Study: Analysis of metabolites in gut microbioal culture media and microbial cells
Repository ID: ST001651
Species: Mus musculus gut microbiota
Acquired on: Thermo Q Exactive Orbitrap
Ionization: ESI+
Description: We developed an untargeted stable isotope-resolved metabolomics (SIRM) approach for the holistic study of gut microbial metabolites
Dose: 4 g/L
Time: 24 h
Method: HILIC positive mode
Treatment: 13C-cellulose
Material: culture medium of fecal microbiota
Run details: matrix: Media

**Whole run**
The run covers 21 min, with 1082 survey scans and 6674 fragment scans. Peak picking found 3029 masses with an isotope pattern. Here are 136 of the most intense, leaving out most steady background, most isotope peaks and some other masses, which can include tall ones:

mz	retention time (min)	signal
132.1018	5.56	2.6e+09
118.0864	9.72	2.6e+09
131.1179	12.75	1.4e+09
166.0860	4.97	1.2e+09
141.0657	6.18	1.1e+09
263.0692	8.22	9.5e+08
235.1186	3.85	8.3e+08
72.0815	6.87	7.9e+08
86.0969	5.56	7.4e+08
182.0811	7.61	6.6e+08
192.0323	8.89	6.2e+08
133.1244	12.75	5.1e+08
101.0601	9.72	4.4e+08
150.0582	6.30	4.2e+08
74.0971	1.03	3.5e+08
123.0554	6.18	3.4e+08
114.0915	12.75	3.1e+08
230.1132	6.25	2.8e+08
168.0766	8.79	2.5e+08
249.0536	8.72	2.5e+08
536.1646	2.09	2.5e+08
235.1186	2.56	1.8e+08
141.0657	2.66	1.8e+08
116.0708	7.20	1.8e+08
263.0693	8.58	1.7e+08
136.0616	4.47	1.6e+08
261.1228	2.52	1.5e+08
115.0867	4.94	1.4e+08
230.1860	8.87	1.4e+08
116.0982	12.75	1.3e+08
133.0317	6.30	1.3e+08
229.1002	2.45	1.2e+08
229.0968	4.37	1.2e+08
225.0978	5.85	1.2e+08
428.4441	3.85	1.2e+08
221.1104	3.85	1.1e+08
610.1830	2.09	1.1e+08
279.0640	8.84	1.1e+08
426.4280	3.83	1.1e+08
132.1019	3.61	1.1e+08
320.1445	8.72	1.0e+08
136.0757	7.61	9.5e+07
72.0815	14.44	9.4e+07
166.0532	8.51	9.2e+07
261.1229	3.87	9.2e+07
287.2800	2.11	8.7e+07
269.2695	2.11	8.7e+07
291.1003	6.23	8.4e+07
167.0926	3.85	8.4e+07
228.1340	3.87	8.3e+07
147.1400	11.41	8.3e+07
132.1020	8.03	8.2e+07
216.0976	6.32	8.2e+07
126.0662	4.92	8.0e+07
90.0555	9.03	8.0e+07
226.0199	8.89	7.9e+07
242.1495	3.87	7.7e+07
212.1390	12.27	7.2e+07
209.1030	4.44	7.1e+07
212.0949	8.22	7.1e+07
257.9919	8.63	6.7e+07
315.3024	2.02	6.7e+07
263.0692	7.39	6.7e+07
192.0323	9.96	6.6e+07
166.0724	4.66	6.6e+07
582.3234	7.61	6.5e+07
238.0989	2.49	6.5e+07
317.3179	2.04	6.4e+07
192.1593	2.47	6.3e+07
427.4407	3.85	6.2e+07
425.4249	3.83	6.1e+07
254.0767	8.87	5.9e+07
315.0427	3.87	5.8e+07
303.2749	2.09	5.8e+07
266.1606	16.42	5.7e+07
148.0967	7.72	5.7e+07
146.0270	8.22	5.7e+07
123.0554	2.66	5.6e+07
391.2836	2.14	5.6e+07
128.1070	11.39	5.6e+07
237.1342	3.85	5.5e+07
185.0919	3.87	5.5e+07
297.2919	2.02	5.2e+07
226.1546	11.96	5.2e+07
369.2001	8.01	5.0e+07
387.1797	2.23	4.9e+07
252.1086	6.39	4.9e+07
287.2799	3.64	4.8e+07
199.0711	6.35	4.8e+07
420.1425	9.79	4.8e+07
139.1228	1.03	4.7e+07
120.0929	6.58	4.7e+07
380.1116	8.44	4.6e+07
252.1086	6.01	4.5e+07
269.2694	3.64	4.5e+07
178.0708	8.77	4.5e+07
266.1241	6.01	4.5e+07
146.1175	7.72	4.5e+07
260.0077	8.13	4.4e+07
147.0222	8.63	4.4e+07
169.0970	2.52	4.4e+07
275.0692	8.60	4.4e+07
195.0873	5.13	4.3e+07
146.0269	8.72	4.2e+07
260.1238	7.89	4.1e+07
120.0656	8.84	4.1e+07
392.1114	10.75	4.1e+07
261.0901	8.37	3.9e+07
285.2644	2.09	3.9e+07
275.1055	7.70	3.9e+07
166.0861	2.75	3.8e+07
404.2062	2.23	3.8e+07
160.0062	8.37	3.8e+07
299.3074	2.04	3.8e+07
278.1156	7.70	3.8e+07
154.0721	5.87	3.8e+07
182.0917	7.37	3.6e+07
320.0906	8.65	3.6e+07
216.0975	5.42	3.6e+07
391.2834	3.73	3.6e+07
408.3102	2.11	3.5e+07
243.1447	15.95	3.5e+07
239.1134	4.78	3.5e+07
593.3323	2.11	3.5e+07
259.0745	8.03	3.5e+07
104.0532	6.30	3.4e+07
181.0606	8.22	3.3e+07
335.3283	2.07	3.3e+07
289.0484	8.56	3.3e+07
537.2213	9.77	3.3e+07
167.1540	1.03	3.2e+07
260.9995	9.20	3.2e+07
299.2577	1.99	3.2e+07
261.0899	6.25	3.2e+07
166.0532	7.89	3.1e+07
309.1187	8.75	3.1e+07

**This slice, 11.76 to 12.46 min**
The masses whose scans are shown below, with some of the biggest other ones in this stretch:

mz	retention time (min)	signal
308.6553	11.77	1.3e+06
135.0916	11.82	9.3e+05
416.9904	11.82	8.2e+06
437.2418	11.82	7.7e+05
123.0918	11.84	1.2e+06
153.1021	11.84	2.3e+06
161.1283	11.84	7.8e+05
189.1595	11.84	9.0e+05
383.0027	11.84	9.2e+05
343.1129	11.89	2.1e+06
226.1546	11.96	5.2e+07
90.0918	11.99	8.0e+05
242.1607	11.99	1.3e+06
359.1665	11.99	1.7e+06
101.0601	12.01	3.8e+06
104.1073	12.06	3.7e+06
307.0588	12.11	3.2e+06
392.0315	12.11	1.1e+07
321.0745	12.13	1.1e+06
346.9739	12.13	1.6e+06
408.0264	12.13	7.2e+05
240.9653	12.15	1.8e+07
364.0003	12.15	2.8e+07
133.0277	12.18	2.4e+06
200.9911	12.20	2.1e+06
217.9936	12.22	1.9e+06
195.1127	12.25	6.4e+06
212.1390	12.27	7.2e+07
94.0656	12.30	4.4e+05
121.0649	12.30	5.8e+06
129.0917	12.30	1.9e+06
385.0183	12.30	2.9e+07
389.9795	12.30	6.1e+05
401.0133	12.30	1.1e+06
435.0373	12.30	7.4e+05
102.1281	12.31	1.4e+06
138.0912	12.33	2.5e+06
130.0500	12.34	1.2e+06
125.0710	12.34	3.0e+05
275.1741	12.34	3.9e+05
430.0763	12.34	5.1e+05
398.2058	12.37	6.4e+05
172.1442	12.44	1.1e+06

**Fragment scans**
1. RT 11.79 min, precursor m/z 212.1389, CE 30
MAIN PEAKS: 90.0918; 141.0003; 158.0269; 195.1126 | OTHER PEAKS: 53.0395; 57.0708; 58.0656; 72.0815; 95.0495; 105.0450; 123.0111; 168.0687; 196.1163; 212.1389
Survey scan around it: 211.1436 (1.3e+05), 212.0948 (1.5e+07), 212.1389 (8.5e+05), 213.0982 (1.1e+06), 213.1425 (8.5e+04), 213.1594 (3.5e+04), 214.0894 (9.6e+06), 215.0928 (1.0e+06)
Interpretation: Tentative composition C10H18N3O2+. The spectrum may be mixed.

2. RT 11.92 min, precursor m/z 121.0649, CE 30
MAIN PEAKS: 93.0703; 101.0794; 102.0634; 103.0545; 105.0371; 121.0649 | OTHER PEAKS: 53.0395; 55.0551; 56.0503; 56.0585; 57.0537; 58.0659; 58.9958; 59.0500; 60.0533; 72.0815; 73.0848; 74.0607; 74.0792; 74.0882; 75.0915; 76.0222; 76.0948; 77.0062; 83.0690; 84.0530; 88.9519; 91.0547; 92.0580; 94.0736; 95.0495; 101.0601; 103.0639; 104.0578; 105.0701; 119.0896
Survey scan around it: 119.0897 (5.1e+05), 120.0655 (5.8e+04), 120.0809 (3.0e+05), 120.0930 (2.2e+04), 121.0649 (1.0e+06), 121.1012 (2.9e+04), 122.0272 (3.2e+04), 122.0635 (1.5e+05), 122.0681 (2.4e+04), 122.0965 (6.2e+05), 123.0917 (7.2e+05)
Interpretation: Tentative composition C8H9O+.

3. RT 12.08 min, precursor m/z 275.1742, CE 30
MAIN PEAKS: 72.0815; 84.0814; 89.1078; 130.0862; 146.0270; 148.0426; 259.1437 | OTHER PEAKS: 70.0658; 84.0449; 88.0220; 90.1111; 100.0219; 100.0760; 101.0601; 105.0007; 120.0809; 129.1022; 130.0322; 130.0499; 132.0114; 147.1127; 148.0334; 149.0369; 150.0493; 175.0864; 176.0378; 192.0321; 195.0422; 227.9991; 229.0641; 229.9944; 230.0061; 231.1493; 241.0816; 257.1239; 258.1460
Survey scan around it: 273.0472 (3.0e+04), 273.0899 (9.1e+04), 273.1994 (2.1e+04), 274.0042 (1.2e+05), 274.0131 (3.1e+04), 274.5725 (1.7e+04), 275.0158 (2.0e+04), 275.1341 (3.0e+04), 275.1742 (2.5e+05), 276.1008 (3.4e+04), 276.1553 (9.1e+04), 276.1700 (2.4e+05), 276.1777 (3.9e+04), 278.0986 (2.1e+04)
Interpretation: Candidate ion formulas, none certain: C16H23N2O2+, score 0.54. Top candidate: [M+H]+ of C16H22N2O2. If C16H23N2O2+: peaks explained: 259.1437 C15H19N2O2+, 231.1493 C14H19N2O+, 175.0864 C10H11N2O+, 147.1127 C6H15N2O2+, 130.0862 C6H12NO2+, 129.1022 C6H13N2O+, 101.0601 C5H9O2+, 100.0760 C5H10NO+, 89.1078 C4H13N2+, 84.0814 C5H10N+, 84.0449 C4H6NO+, 72.0815 C4H10N+, 70.0658 C4H8N+.

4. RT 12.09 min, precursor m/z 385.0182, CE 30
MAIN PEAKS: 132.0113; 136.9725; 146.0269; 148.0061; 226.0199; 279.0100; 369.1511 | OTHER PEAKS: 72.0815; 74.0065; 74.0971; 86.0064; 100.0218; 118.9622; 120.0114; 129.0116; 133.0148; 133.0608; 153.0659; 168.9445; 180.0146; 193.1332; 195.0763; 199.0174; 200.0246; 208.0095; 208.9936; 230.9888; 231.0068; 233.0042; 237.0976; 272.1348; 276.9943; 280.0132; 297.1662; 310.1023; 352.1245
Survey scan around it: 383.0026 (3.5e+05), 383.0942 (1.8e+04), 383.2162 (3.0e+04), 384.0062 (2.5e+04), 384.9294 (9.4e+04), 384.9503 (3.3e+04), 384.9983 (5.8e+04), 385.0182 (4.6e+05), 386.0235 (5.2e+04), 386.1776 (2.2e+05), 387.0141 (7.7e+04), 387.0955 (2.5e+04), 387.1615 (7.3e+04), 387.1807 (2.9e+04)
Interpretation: Tentative composition C11H17N2O7S3+.
Peak formulas, by exact mass: 74.0065 C2H4NS+; 74.0971 C4H12N+; 86.0064 C3H4NS+; 129.0116 C4H5N2OS+; 132.0113 C4H6NO2S+; 133.0608 C4H9N2O3+; 146.0269 C5H8NO2S+; 148.0061 C4H6NO3S+; 193.1332 C11H17N2O+; 195.0763 C9H11N2O3+; 208.9936 C6H9O4S2+; 226.0199 C6H12NO4S2+; 230.9888 C7H7N2O3S2+; 233.0042 C7H9N2O3S2+; 276.9943 C8H9N2O5S2+; 279.0100 C8H11N2O5S2+

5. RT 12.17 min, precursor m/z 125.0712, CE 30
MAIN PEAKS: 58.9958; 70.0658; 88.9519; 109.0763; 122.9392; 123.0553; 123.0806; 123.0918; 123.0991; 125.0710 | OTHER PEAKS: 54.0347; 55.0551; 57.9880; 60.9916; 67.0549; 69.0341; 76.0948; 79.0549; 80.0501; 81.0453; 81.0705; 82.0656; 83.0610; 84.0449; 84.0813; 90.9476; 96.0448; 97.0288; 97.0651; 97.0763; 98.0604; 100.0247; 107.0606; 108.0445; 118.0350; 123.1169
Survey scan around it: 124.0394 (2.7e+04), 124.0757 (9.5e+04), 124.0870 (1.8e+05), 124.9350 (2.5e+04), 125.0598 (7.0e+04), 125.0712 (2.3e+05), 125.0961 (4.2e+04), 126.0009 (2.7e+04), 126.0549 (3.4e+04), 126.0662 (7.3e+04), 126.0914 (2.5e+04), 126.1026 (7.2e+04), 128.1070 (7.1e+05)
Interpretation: Tentative composition C6H9N2O+. Possibly formed in the source.

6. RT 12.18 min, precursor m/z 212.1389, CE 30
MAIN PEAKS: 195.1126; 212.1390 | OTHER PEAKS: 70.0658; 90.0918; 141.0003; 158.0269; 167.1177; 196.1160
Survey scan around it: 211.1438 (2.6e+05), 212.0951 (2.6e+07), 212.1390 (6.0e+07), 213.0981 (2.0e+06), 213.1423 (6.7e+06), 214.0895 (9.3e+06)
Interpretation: Composition C10H18N3O2+; not identified further. Likely class: Carboxylic acids and derivatives.
Ranked candidates: NCCCC1NC(=O)C2CCCN2C1=O as [M+H]+: 34%; O=C1C2CCCN2C(=O)C2CCCN12 as [M+NH4]+: 7%; other: 59%
Peak formulas, by exact mass: 167.1177 C9H15N2O+ (CH3NO lost); 195.1126 C10H15N2O2+ (NH3 lost); 212.1390 C10H18N3O2+ precursor

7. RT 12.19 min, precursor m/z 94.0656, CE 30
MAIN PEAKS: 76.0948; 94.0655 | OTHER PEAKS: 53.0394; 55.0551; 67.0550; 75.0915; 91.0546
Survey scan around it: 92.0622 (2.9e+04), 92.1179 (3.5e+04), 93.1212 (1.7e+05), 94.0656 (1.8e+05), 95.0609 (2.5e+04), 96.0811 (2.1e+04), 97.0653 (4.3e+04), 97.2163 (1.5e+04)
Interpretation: Mass differences fit HCN to 67.0550. Small ions: 67.0550 C5H7+.

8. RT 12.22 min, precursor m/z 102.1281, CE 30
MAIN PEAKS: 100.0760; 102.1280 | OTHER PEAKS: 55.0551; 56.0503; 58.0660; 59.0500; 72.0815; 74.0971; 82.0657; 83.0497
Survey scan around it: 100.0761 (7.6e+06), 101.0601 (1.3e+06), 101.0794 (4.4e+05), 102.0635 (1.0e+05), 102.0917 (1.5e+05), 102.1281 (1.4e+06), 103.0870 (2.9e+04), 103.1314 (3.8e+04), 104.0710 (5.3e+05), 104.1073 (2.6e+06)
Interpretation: Tentative composition C6H16N+. The call may need more than this one scan. Some main peaks are unassigned, so the spectrum may be mixed.

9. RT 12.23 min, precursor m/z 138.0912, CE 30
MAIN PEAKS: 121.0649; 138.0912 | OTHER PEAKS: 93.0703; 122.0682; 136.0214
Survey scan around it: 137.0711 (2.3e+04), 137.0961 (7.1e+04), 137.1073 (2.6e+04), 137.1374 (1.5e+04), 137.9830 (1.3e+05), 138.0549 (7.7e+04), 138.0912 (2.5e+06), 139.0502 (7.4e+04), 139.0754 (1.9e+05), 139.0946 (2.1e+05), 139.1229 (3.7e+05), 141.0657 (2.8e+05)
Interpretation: Composition C8H12NO+; not identified further.
Peak formulas, by exact mass: 121.0649 C8H9O+ (NH3 lost); 138.0912 C8H12NO+ precursor

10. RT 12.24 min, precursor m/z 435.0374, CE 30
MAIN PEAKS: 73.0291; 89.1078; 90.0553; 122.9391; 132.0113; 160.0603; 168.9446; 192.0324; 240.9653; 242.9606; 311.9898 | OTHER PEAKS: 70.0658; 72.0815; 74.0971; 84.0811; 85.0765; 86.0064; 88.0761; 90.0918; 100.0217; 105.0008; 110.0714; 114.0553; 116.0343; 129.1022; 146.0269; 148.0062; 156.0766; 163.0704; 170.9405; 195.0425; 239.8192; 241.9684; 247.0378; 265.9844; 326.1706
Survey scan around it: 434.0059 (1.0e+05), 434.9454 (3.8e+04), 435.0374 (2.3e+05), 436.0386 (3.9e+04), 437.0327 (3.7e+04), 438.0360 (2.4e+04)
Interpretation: Small ions: 116.0343 C4H6NO3+, 90.0553 C3H8NO2+, 89.1078 C4H13N2+, 88.0761 C4H10NO+, 73.0291 C3H5O2+, 72.0815 C4H10N+.

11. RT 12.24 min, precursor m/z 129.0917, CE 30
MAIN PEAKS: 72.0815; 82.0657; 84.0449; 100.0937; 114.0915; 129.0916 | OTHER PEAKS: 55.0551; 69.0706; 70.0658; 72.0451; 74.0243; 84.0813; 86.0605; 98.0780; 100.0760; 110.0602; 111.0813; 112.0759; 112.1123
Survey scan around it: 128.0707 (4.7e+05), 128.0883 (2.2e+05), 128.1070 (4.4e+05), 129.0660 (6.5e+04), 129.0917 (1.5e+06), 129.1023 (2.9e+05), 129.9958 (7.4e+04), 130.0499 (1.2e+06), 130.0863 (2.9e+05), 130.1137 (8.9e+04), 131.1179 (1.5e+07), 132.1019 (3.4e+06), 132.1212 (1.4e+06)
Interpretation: Mass differences fit H2O to 111.0813. Small ions: 111.0813 C7H11O+, 84.0813 C5H10N+, 84.0449 C4H6NO+, 82.0657 C5H8N+, 72.0815 C4H10N+, 72.0451 C3H6NO+. Often a marker: 84.0449 (glutamate or glutamine fragment); isomers are possible.

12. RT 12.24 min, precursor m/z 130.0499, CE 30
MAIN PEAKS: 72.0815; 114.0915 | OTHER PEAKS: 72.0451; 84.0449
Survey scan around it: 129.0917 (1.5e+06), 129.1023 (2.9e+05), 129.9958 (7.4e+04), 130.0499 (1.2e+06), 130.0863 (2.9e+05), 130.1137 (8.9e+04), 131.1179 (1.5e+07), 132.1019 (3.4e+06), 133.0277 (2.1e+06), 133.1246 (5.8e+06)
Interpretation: Tentative composition C5H8NO3+. Some main peaks are unassigned, so the spectrum may be mixed.

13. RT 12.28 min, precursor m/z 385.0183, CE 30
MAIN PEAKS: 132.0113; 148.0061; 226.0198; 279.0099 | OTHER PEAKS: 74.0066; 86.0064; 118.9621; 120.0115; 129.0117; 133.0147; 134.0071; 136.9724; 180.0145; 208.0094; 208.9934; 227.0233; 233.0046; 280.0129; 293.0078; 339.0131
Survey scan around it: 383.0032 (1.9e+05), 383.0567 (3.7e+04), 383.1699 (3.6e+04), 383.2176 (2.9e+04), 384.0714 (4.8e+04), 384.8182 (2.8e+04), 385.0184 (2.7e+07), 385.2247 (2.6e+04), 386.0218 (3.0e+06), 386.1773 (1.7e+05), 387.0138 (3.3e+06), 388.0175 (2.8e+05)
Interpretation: Tentative composition C11H17N2O7S3+.
Peak formulas, by exact mass: 86.0064 C3H4NS+; 132.0113 C4H6NO2S+; 148.0061 C4H6NO3S+; 208.9934 C6H9O4S2+; 226.0198 C6H12NO4S2+; 233.0046 C7H9N2O3S2+; 279.0099 C8H11N2O5S2+

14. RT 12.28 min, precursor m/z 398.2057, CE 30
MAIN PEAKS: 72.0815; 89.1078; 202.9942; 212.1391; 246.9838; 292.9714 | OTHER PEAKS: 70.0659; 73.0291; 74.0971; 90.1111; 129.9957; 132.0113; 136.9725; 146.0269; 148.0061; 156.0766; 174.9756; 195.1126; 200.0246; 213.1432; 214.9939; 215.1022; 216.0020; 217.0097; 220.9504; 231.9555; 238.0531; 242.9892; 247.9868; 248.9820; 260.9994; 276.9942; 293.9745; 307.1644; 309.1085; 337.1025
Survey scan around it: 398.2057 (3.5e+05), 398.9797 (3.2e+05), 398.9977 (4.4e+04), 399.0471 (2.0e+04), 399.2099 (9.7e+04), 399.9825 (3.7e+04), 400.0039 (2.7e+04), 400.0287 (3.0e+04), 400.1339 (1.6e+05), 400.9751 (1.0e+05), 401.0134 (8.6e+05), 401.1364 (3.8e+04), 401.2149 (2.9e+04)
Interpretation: Small ions: 89.1078 C4H13N2+, 72.0815 C4H10N+. The spectrum may be mixed.

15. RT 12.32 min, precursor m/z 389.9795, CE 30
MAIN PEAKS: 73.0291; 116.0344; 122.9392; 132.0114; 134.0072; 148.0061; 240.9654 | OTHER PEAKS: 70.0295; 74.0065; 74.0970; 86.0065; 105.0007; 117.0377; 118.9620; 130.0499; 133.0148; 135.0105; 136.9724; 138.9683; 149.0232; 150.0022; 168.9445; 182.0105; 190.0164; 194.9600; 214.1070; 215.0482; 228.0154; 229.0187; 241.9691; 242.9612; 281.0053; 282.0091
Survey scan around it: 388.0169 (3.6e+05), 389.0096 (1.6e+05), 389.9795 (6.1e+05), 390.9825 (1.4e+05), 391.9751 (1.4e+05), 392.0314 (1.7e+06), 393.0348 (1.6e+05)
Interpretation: Small ions: 116.0344 C4H6NO3+, 73.0291 C3H5O2+, 70.0295 C3H4NO+.

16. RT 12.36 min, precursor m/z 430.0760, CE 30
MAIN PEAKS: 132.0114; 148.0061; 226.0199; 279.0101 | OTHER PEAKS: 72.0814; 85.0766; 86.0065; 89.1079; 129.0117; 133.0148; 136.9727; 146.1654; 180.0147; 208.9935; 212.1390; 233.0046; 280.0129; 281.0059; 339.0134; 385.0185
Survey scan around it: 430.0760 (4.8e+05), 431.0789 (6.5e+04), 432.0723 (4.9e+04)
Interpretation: Candidate ion formulas, none certain: C12H20N3O12S+, score 0.29.

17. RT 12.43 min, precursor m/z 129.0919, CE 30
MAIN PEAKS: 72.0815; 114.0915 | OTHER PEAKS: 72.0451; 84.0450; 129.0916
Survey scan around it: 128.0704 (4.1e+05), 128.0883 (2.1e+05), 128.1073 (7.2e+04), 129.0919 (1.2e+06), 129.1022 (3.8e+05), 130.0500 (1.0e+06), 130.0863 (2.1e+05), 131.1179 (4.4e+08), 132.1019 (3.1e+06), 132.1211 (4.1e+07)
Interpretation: Small ions: 72.0815 C4H10N+, 72.0451 C3H6NO+.

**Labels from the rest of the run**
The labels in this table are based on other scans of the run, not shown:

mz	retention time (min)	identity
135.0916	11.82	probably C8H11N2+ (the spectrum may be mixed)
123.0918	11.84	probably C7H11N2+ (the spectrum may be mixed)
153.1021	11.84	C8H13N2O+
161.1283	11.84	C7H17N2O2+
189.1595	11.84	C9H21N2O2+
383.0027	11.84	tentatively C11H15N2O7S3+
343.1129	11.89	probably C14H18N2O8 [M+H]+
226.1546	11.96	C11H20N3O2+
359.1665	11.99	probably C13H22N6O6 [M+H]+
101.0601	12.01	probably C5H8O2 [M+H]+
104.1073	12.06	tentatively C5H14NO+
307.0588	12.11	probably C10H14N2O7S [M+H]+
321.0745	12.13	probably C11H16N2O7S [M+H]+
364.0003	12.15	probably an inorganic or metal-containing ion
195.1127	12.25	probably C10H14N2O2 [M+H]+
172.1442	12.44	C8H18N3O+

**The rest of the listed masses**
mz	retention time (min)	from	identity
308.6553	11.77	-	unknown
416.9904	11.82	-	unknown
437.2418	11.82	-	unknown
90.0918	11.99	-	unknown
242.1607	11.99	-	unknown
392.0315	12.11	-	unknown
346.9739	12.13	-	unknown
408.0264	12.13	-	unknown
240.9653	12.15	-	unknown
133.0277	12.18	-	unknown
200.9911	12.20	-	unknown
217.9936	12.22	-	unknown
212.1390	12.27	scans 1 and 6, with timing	probably [M+NH4]+ of the molecule that gives 195.1127 (C10H14N2O2)
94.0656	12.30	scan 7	unknown
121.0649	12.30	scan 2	tentatively C8H9O+
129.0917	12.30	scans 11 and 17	unknown
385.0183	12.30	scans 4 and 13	tentatively C11H17N2O7S3+
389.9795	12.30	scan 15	unknown
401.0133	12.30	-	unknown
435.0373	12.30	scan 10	unknown
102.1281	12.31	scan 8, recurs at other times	tentatively C6H16N+ (the spectrum may be mixed) (perhaps background, or a peak's tail)
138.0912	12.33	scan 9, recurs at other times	C8H12NO+ (perhaps background, or a peak's tail)
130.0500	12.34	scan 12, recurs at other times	tentatively C5H8NO3+ (the spectrum may be mixed) (perhaps background, or a peak's tail)
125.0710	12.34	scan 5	tentatively C6H9N2O+
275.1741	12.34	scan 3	unknown
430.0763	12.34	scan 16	unknown
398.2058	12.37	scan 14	unknown

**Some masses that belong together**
- At 12.25 min, 2 masses probably come from one molecule, C10H14N2O2: 195.1127 [M+H]+ and 212.1390 [M+NH4]+.